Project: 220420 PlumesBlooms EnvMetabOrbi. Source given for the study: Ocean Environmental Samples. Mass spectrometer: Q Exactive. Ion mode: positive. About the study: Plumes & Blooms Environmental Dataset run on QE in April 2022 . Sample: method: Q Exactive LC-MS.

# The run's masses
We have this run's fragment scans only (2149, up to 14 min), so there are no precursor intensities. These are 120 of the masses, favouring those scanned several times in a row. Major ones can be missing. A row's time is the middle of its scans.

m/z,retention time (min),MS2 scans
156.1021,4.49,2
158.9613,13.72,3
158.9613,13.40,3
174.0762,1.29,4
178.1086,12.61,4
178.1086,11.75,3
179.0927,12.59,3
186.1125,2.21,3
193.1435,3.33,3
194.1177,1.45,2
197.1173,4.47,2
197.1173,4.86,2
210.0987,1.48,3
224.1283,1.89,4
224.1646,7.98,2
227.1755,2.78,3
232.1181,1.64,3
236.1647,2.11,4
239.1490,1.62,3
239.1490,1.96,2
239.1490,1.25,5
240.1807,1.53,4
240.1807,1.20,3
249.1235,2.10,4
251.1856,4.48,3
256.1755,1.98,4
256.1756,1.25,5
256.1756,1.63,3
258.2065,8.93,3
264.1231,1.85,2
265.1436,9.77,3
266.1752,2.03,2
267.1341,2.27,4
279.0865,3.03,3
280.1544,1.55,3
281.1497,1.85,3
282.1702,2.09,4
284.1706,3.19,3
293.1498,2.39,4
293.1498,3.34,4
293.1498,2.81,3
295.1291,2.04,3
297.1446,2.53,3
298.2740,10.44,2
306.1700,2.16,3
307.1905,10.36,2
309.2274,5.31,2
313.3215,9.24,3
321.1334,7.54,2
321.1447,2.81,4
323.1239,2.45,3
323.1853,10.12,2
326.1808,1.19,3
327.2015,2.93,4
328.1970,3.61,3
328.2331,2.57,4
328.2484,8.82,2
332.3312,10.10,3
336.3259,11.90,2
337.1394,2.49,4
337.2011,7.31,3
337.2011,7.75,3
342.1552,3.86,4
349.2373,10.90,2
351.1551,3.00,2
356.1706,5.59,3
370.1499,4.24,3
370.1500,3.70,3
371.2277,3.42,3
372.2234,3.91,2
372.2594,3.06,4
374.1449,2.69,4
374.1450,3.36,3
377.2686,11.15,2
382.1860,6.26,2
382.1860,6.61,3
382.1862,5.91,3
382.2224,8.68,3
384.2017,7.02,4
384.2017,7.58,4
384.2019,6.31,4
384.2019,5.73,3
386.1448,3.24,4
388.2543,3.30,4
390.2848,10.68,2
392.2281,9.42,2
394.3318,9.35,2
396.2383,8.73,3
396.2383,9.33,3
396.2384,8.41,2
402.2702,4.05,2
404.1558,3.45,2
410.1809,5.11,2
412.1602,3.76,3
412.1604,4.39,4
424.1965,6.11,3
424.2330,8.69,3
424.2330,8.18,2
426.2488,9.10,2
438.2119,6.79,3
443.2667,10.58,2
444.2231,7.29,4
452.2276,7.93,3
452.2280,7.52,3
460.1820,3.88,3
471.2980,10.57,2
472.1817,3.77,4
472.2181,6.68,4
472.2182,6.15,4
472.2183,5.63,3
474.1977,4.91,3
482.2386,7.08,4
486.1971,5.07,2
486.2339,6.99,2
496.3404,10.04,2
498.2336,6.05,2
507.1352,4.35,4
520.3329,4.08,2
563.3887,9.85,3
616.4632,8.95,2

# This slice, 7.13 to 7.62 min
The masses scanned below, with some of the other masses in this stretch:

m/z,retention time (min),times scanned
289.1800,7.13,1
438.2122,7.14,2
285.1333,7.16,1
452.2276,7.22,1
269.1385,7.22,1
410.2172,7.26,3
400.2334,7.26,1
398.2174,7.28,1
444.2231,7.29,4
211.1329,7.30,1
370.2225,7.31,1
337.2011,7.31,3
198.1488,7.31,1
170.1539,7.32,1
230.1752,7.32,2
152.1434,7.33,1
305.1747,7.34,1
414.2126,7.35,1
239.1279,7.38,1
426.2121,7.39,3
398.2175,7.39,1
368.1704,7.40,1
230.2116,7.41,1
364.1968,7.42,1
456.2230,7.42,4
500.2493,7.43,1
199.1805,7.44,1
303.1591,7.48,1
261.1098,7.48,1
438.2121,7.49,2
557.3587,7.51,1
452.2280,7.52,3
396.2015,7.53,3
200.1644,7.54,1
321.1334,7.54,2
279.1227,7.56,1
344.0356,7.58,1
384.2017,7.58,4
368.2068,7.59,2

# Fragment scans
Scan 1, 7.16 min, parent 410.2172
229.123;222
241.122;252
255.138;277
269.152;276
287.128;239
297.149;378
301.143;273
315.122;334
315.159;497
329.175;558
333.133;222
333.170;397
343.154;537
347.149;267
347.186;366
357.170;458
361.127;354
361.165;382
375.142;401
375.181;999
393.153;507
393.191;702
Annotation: Likely formula C21H28O7 ([M+NH4]+, ion C21H32NO7+). Confidence 0.99.
Peak assignments: 229.123 = C15H17O2+; 297.149 = C19H21O3+; 301.143 = C18H21O4+; 315.122 = C18H19O5+; 315.159 = C19H23O4+; 329.175 = C20H25O4+; 333.133 = C18H21O6+; 333.170 = C19H25O5+ (loss of C2H7NO2); 343.154 = C20H23O5+; 347.149 = C19H23O6+; 347.186 = C20H27O5+ (loss of CH5NO2); 357.170 = C21H25O5+ (loss of 2 H2O + NH3); 361.165 = C20H25O6+; 375.181 = C21H27O6+ (loss of H2O + NH3); 393.191 = C21H29O7+ (loss of NH3)

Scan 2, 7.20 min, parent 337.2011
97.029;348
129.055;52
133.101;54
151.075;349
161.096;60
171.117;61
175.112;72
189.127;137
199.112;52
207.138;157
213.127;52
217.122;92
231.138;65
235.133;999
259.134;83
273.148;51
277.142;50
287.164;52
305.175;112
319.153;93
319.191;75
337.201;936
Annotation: Ion formula C19H29O5+; adduct and structure open. Confidence 0.99.
Peak assignments: 97.029 = C5H5O2+; 129.055 = C6H9O3+; 133.101 = C10H13+; 151.075 = C9H11O2+; 161.096 = C11H13O+; 171.117 = C13H15+; 175.112 = C12H15O+; 189.127 = C13H17O+; 207.138 = C13H19O2+; 217.122 = C14H17O2+; 231.138 = C15H19O2+; 235.133 = C14H19O3+; 259.134 = C16H19O3+; 273.148 = C17H21O3+; 287.164 = C18H23O3+; 305.175 = C18H25O4+ (loss of CH4O); 319.191 = C19H27O4+ (loss of H2O); 337.201 = C19H29O5+ (precursor)

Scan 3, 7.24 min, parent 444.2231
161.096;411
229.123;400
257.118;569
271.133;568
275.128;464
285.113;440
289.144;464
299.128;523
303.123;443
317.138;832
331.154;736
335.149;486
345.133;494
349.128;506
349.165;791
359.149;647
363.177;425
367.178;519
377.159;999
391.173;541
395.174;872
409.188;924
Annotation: Likely formula C21H30O9 ([M+NH4]+, ion C21H34NO9+). Confidence 0.94.
Peak assignments: 161.096 = C11H13O+; 229.123 = C15H17O2+; 299.128 = C18H19O4+; 317.138 = C18H21O5+; 331.154 = C19H23O5+; 335.149 = C18H23O6+; 345.133 = C19H21O6+; 349.128 = C18H21O7+; 349.165 = C19H25O6+; 359.149 = C20H23O6+; 377.159 = C20H25O7+

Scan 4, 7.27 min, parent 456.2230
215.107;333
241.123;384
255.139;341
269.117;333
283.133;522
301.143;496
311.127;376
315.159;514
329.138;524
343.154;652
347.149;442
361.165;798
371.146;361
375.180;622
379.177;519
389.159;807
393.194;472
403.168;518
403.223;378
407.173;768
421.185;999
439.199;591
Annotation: Ion formula C22H34NO9+; adduct and structure open. Confidence 1.00.
Peak assignments: 215.107 = C14H15O2+; 241.123 = C16H17O2+; 311.127 = C19H19O4+; 315.159 = C19H23O4+; 329.138 = C19H21O5+; 343.154 = C20H23O5+; 347.149 = C19H23O6+; 361.165 = C20H25O6+; 375.180 = C21H27O6+; 379.177 = C20H27O7+ (loss of C2H7NO2); 389.159 = C21H25O7+; 421.185 = C22H29O8+ (loss of H2O + NH3)

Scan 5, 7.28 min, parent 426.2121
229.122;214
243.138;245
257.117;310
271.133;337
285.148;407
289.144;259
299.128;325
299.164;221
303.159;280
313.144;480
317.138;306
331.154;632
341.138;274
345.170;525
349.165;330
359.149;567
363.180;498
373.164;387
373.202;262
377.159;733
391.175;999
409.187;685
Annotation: Likely formula C21H28O8 ([M+NH4]+, ion C21H32NO8+). Confidence 0.96.
Peak assignments: 229.122 = C15H17O2+; 243.138 = C16H19O2+; 285.148 = C18H21O3+; 289.144 = C17H21O4+; 299.128 = C18H19O4+; 299.164 = C19H23O3+; 303.159 = C18H23O4+; 313.144 = C19H21O4+; 317.138 = C18H21O5+; 331.154 = C19H23O5+; 341.138 = C20H21O5+; 345.170 = C20H25O5+; 349.165 = C19H25O6+ (loss of C2H7NO2); 359.149 = C20H23O6+; 363.180 = C20H27O6+ (loss of CH5NO2); 373.164 = C21H25O6+ (loss of 2 H2O + NH3); 377.159 = C20H25O7+; 391.175 = C21H27O7+ (loss of H2O + NH3); 409.187 = C21H29O8+ (loss of NH3)

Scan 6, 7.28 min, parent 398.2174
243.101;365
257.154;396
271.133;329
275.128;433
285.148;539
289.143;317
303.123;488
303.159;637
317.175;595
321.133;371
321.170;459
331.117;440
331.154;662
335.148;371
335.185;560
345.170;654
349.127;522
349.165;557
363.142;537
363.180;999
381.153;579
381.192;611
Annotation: Likely formula C20H28O7 ([M+NH4]+, ion C20H32NO7+). Confidence 0.97.
Peak assignments: 257.154 = C17H21O2+; 271.133 = C17H19O3+; 285.148 = C18H21O3+; 289.143 = C17H21O4+; 303.123 = C17H19O5+; 303.159 = C18H23O4+; 317.175 = C19H25O4+; 321.133 = C17H21O6+; 321.170 = C18H25O5+ (loss of C2H7NO2); 331.154 = C19H23O5+; 335.148 = C18H23O6+; 335.185 = C19H27O5+ (loss of CH5NO2); 345.170 = C20H25O5+ (loss of 2 H2O + NH3); 349.165 = C19H25O6+; 363.180 = C20H27O6+ (loss of H2O + NH3); 381.192 = C20H29O7+ (loss of NH3)

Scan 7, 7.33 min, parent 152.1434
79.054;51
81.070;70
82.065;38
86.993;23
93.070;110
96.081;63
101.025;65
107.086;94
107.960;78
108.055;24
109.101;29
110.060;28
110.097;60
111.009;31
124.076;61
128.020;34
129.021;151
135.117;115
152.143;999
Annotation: Ion formula C10H18N+; adduct and structure open. Confidence 1.00.
Peak assignments: 79.054 = C6H7+ (loss of C4H11N); 81.070 = C6H9+ (loss of C4H9N); 82.065 = C5H8N+ (loss of C5H10); 93.070 = C7H9+ (loss of C3H9N); 96.081 = C6H10N+ (loss of C4H8); 107.086 = C8H11+ (loss of C2H7N); 109.101 = C8H13+ (loss of C2H5N); 110.097 = C7H12N+ (loss of C3H6); 135.117 = C10H15+ (loss of NH3); 152.143 = C10H18N+ (precursor)

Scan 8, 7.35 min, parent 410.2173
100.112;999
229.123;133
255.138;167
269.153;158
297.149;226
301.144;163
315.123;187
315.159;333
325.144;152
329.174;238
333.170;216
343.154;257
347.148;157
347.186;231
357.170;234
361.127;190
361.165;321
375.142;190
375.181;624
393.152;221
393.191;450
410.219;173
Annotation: Ion formula C21H32NO7+; adduct and structure open. Confidence 1.00.
Peak assignments: 229.123 = C15H17O2+; 269.153 = C18H21O2+; 297.149 = C19H21O3+; 301.144 = C18H21O4+; 315.123 = C18H19O5+; 315.159 = C19H23O4+; 325.144 = C20H21O4+; 329.174 = C20H25O4+; 333.170 = C19H25O5+ (loss of C2H7NO2); 343.154 = C20H23O5+; 347.148 = C19H23O6+; 347.186 = C20H27O5+ (loss of CH5NO2); 357.170 = C21H25O5+ (loss of 2 H2O + NH3); 361.165 = C20H25O6+; 375.181 = C21H27O6+ (loss of H2O + NH3); 393.191 = C21H29O7+ (loss of NH3); 410.219 = C21H32NO7+ (precursor)

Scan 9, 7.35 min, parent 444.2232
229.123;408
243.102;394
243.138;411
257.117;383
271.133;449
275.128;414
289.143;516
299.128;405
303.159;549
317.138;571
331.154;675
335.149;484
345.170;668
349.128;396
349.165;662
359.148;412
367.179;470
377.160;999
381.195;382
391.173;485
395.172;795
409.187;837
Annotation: Likely formula C21H30O9 ([M+NH4]+, ion C21H34NO9+). Confidence 0.92.
Peak assignments: 229.123 = C15H17O2+; 243.102 = C15H15O3+; 243.138 = C16H19O2+; 299.128 = C18H19O4+; 303.159 = C18H23O4+; 317.138 = C18H21O5+; 331.154 = C19H23O5+; 335.149 = C18H23O6+; 345.170 = C20H25O5+; 349.128 = C18H21O7+; 349.165 = C19H25O6+; 359.148 = C20H23O6+; 377.160 = C20H25O7+; 395.172 = C20H27O8+; 409.187 = C21H29O8+ (loss of H2O + NH3)

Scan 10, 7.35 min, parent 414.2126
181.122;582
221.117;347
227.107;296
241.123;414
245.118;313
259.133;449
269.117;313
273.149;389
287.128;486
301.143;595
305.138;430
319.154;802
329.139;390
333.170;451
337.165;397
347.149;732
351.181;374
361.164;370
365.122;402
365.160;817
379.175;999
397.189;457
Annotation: Likely formula C20H28O8 ([M+NH4]+, ion C20H32NO8+). Confidence 0.97.
Peak assignments: 181.122 = C11H17O2+; 221.117 = C13H17O3+; 227.107 = C15H15O2+; 269.117 = C17H17O3+; 273.149 = C17H21O3+; 287.128 = C17H19O4+; 301.143 = C18H21O4+; 305.138 = C17H21O5+; 319.154 = C18H23O5+; 329.139 = C19H21O5+; 333.170 = C19H25O5+; 337.165 = C18H25O6+ (loss of C2H7NO2); 347.149 = C19H23O6+; 351.181 = C19H27O6+ (loss of CH5NO2); 361.164 = C20H25O6+ (loss of 2 H2O + NH3); 365.160 = C19H25O7+; 379.175 = C20H27O7+ (loss of H2O + NH3)

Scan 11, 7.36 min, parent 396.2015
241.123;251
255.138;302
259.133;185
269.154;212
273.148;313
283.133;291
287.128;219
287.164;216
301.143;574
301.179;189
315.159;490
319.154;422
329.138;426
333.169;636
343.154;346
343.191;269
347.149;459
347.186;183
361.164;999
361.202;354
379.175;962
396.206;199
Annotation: Likely formula C20H26O7 ([M+NH4]+, ion C20H30NO7+). Confidence 0.96.
Peak assignments: 255.138 = C17H19O2+; 259.133 = C16H19O3+; 269.154 = C18H21O2+; 273.148 = C17H21O3+; 283.133 = C18H19O3+; 287.128 = C17H19O4+; 287.164 = C18H23O3+; 301.143 = C18H21O4+; 301.179 = C19H25O3+ (loss of CH5NO4); 315.159 = C19H23O4+; 319.154 = C18H23O5+ (loss of C2H7NO2); 329.138 = C19H21O5+; 333.169 = C19H25O5+ (loss of CH5NO2); 343.154 = C20H23O5+ (loss of 2 H2O + NH3); 347.149 = C19H23O6+; 361.164 = C20H25O6+ (loss of H2O + NH3); 379.175 = C20H27O7+ (loss of NH3); 396.206 = C20H30NO7+ (precursor)

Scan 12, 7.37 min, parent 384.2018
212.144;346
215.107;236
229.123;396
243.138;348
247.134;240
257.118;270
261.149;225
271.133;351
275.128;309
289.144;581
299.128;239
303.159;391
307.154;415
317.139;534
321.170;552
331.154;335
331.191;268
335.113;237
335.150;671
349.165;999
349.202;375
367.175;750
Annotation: Likely formula C19H26O7 ([M+NH4]+, ion C19H30NO7+). Confidence 0.97.
Peak assignments: 243.138 = C16H19O2+; 247.134 = C15H19O3+; 257.118 = C16H17O3+; 261.149 = C16H21O3+; 271.133 = C17H19O3+; 275.128 = C16H19O4+; 289.144 = C17H21O4+; 299.128 = C18H19O4+; 303.159 = C18H23O4+; 307.154 = C17H23O5+ (loss of C2H7NO2); 317.139 = C18H21O5+; 321.170 = C18H25O5+ (loss of CH5NO2); 331.154 = C19H23O5+ (loss of 2 H2O + NH3); 335.150 = C18H23O6+; 349.165 = C19H25O6+ (loss of H2O + NH3); 367.175 = C19H27O7+ (loss of NH3)

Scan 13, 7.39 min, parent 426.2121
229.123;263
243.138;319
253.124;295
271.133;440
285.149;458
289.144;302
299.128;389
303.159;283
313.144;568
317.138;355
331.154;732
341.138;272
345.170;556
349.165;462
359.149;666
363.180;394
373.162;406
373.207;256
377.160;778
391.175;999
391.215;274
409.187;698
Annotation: Likely formula C21H28O8 ([M+NH4]+, ion C21H32NO8+). Confidence 0.95.
Peak assignments: 229.123 = C15H17O2+; 243.138 = C16H19O2+; 285.149 = C18H21O3+; 289.144 = C17H21O4+; 299.128 = C18H19O4+; 303.159 = C18H23O4+; 313.144 = C19H21O4+; 317.138 = C18H21O5+; 331.154 = C19H23O5+; 341.138 = C20H21O5+; 345.170 = C20H25O5+; 349.165 = C19H25O6+ (loss of C2H7NO2); 359.149 = C20H23O6+; 363.180 = C20H27O6+ (loss of CH5NO2); 377.160 = C20H25O7+; 391.175 = C21H27O7+ (loss of H2O + NH3); 409.187 = C21H29O8+ (loss of NH3)

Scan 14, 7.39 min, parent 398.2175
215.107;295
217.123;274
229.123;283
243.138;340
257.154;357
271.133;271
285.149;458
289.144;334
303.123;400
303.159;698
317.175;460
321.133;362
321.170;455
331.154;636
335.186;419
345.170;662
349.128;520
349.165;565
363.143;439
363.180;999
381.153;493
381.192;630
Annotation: Likely formula C20H28O7 ([M+NH4]+, ion C20H32NO7+). Confidence 0.96.
Peak assignments: 215.107 = C14H15O2+; 217.123 = C14H17O2+; 257.154 = C17H21O2+; 271.133 = C17H19O3+; 285.149 = C18H21O3+; 289.144 = C17H21O4+; 303.123 = C17H19O5+; 303.159 = C18H23O4+; 317.175 = C19H25O4+; 321.133 = C17H21O6+; 321.170 = C18H25O5+ (loss of C2H7NO2); 331.154 = C19H23O5+; 335.186 = C19H27O5+ (loss of CH5NO2); 345.170 = C20H25O5+ (loss of 2 H2O + NH3); 349.165 = C19H25O6+; 363.180 = C20H27O6+ (loss of H2O + NH3); 381.192 = C20H29O7+ (loss of NH3)

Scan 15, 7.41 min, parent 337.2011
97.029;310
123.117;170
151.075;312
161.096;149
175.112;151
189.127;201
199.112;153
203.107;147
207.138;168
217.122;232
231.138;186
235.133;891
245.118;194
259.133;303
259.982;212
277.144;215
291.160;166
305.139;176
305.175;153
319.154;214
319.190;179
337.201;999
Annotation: Ion formula C19H29O5+; adduct and structure open. Confidence 0.99.
Peak assignments: 97.029 = C5H5O2+; 123.117 = C9H15+; 151.075 = C9H11O2+; 161.096 = C11H13O+; 175.112 = C12H15O+; 189.127 = C13H17O+; 203.107 = C13H15O2+; 207.138 = C13H19O2+; 217.122 = C14H17O2+; 231.138 = C15H19O2+; 235.133 = C14H19O3+; 259.133 = C16H19O3+; 277.144 = C16H21O4+ (loss of C3H8O); 291.160 = C17H23O4+ (loss of C2H6O); 305.175 = C18H25O4+ (loss of CH4O); 319.190 = C19H27O4+ (loss of H2O); 337.201 = C19H29O5+ (precursor)

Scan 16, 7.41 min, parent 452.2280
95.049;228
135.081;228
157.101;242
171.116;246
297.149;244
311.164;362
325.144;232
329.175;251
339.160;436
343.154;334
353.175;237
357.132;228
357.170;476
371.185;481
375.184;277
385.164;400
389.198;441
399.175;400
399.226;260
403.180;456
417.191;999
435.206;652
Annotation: Ion formula C23H34NO8+; adduct and structure open. Confidence 0.99.
Peak assignments: 95.049 = C6H7O+; 135.081 = C9H11O+; 157.101 = C12H13+; 171.116 = C13H15+; 311.164 = C20H23O3+; 325.144 = C20H21O4+; 329.175 = C20H25O4+; 339.160 = C21H23O4+; 343.154 = C20H23O5+; 353.175 = C22H25O4+; 357.170 = C21H25O5+; 371.185 = C22H27O5+; 385.164 = C22H25O6+; 399.226 = C20H33NO7+•; 417.191 = C23H29O7+ (loss of H2O + NH3)

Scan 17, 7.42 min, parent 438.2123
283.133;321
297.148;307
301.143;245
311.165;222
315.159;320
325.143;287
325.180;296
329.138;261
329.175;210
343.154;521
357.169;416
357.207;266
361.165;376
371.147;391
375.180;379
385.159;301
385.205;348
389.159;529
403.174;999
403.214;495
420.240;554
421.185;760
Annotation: Likely formula C22H28O8 ([M+NH4]+, ion C22H32NO8+). Confidence 0.97.
Peak assignments: 297.148 = C19H21O3+; 301.143 = C18H21O4+; 311.165 = C20H23O3+; 315.159 = C19H23O4+; 325.143 = C20H21O4+; 325.180 = C21H25O3+; 329.138 = C19H21O5+; 329.175 = C20H25O4+; 343.154 = C20H23O5+; 357.169 = C21H25O5+; 361.165 = C20H25O6+ (loss of C2H7NO2); 375.180 = C21H27O6+ (loss of CH5NO2); 389.159 = C21H25O7+; 403.174 = C22H27O7+ (loss of H2O + NH3); 421.185 = C22H29O8+ (loss of NH3)

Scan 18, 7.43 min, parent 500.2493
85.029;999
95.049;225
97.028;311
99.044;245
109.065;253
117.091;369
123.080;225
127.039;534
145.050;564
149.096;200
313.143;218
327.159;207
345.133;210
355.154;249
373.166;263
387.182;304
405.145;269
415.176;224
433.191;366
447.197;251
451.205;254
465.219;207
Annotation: Likely formula C24H34O10 ([M+NH4]+, ion C24H38NO10+). Confidence 0.81.
Peak assignments: 85.029 = C4H5O2+; 95.049 = C6H7O+; 97.028 = C5H5O2+; 99.044 = C5H7O2+; 109.065 = C7H9O+; 117.091 = C6H13O2+; 123.080 = C8H11O+; 127.039 = C6H7O3+; 145.050 = C6H9O4+; 149.096 = C10H13O+; 355.154 = C21H23O5+; 373.166 = C21H25O6+; 415.176 = C23H27O7+

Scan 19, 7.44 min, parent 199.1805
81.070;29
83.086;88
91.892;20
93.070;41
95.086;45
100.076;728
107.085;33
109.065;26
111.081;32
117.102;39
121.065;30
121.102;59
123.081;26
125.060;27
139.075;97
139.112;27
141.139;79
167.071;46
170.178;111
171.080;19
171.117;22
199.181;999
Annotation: Likely formula C11H22N2O ([M+H]+, ion C11H23N2O+). Confidence 0.94.
Peak assignments: 83.086 = C6H11+; 93.070 = C7H9+; 95.086 = C7H11+; 100.076 = C5H10NO+ (loss of C6H13N); 107.085 = C8H11+; 111.081 = C7H11O+ (loss of C4H12N2); 117.102 = C5H13N2O+ (loss of C6H10); 121.102 = C9H13+; 141.139 = C8H17N2+ (loss of C3H6O); 199.181 = C11H23N2O+ (precursor)

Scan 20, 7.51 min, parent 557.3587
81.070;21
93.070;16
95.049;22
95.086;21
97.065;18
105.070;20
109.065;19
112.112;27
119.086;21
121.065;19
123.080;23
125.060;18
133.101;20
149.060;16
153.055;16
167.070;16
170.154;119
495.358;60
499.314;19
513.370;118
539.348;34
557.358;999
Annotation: Ion formula C32H49N2O6+; adduct and structure open. Confidence 0.99.
Peak assignments: 81.070 = C6H9+; 93.070 = C7H9+; 95.049 = C6H7O+; 95.086 = C7H11+; 97.065 = C6H9O+; 105.070 = C8H9+; 109.065 = C7H9O+; 112.112 = C7H14N+; 119.086 = C9H11+; 121.065 = C8H9O+; 123.080 = C8H11O+; 125.060 = C7H9O2+; 133.101 = C10H13+; 149.060 = C9H9O2+; 153.055 = C8H9O3+; 167.070 = C9H11O3+; 170.154 = C10H20NO+; 495.358 = C31H47N2O3+ (loss of CH2O3); 513.370 = C31H49N2O4+ (loss of CO2); 539.348 = C32H47N2O5+ (loss of H2O); 557.358 = C32H49N2O6+ (precursor)

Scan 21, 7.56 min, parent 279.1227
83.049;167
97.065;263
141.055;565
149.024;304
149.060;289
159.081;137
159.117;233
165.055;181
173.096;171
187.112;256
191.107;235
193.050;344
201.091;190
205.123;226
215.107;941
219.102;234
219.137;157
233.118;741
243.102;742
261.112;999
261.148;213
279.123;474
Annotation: Ion formula C15H19O5+; adduct and structure open. Confidence 1.00.
Peak assignments: 83.049 = C5H7O+; 97.065 = C6H9O+; 141.055 = C7H9O3+; 149.024 = C8H5O3+; 149.060 = C9H9O2+; 159.081 = C11H11O+; 159.117 = C12H15+; 165.055 = C9H9O3+; 173.096 = C12H13O+; 187.112 = C13H15O+ (loss of C2H4O4); 191.107 = C12H15O2+ (loss of C3H4O3); 193.050 = C10H9O4+ (loss of C5H10O); 201.091 = C13H13O2+ (loss of C2H6O3); 205.123 = C13H17O2+ (loss of C2H2O3); 215.107 = C14H15O2+ (loss of CH2O2 + H2O); 219.102 = C13H15O3+ (loss of C2H4O2); 233.118 = C14H17O3+ (loss of CH2O2); 243.102 = C15H15O3+ (loss of 2 H2O); 261.112 = C15H17O4+ (loss of H2O); 279.123 = C15H19O5+ (precursor)

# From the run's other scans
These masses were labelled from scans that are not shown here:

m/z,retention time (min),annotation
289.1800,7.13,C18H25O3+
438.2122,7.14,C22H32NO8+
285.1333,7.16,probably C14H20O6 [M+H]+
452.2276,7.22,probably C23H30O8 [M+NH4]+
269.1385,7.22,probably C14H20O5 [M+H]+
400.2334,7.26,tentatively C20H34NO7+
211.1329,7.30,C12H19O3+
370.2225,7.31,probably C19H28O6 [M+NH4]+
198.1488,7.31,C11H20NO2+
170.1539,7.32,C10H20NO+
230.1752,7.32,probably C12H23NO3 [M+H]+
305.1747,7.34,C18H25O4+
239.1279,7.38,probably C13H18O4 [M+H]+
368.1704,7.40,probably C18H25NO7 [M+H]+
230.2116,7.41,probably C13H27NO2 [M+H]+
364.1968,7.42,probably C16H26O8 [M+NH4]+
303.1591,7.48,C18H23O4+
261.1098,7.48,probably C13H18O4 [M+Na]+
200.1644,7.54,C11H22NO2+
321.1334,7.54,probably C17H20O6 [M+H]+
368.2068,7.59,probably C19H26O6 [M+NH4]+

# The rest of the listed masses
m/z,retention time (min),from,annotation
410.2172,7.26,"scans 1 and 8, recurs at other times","probably C21H28O7 [M+NH4]+ (perhaps background, or a peak's tail)"
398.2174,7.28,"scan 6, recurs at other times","probably C20H28O7 [M+NH4]+ (perhaps background, or a peak's tail)"
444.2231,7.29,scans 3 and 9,probably C21H30O9 [M+NH4]+
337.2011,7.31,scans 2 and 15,C19H29O5+
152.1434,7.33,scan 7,C10H18N+
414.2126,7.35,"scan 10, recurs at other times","probably C20H28O8 [M+NH4]+ (perhaps background, or a peak's tail)"
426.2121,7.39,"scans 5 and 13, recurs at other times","probably C21H28O8 [M+NH4]+ (perhaps background, or a peak's tail)"
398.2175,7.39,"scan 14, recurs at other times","probably C20H28O7 [M+NH4]+ (perhaps background, or a peak's tail)"
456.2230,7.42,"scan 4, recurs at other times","C22H34NO9+ (perhaps background, or a peak's tail)"
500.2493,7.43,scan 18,probably C24H34O10 [M+NH4]+
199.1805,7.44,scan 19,probably C11H22N2O [M+H]+
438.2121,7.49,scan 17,probably C22H28O8 [M+NH4]+
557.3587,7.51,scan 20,C32H49N2O6+
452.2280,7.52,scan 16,C23H34NO8+
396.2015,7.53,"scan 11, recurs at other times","probably C20H26O7 [M+NH4]+ (perhaps background, or a peak's tail)"
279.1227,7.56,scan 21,C15H19O5+
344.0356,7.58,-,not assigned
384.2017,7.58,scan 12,probably C19H26O7 [M+NH4]+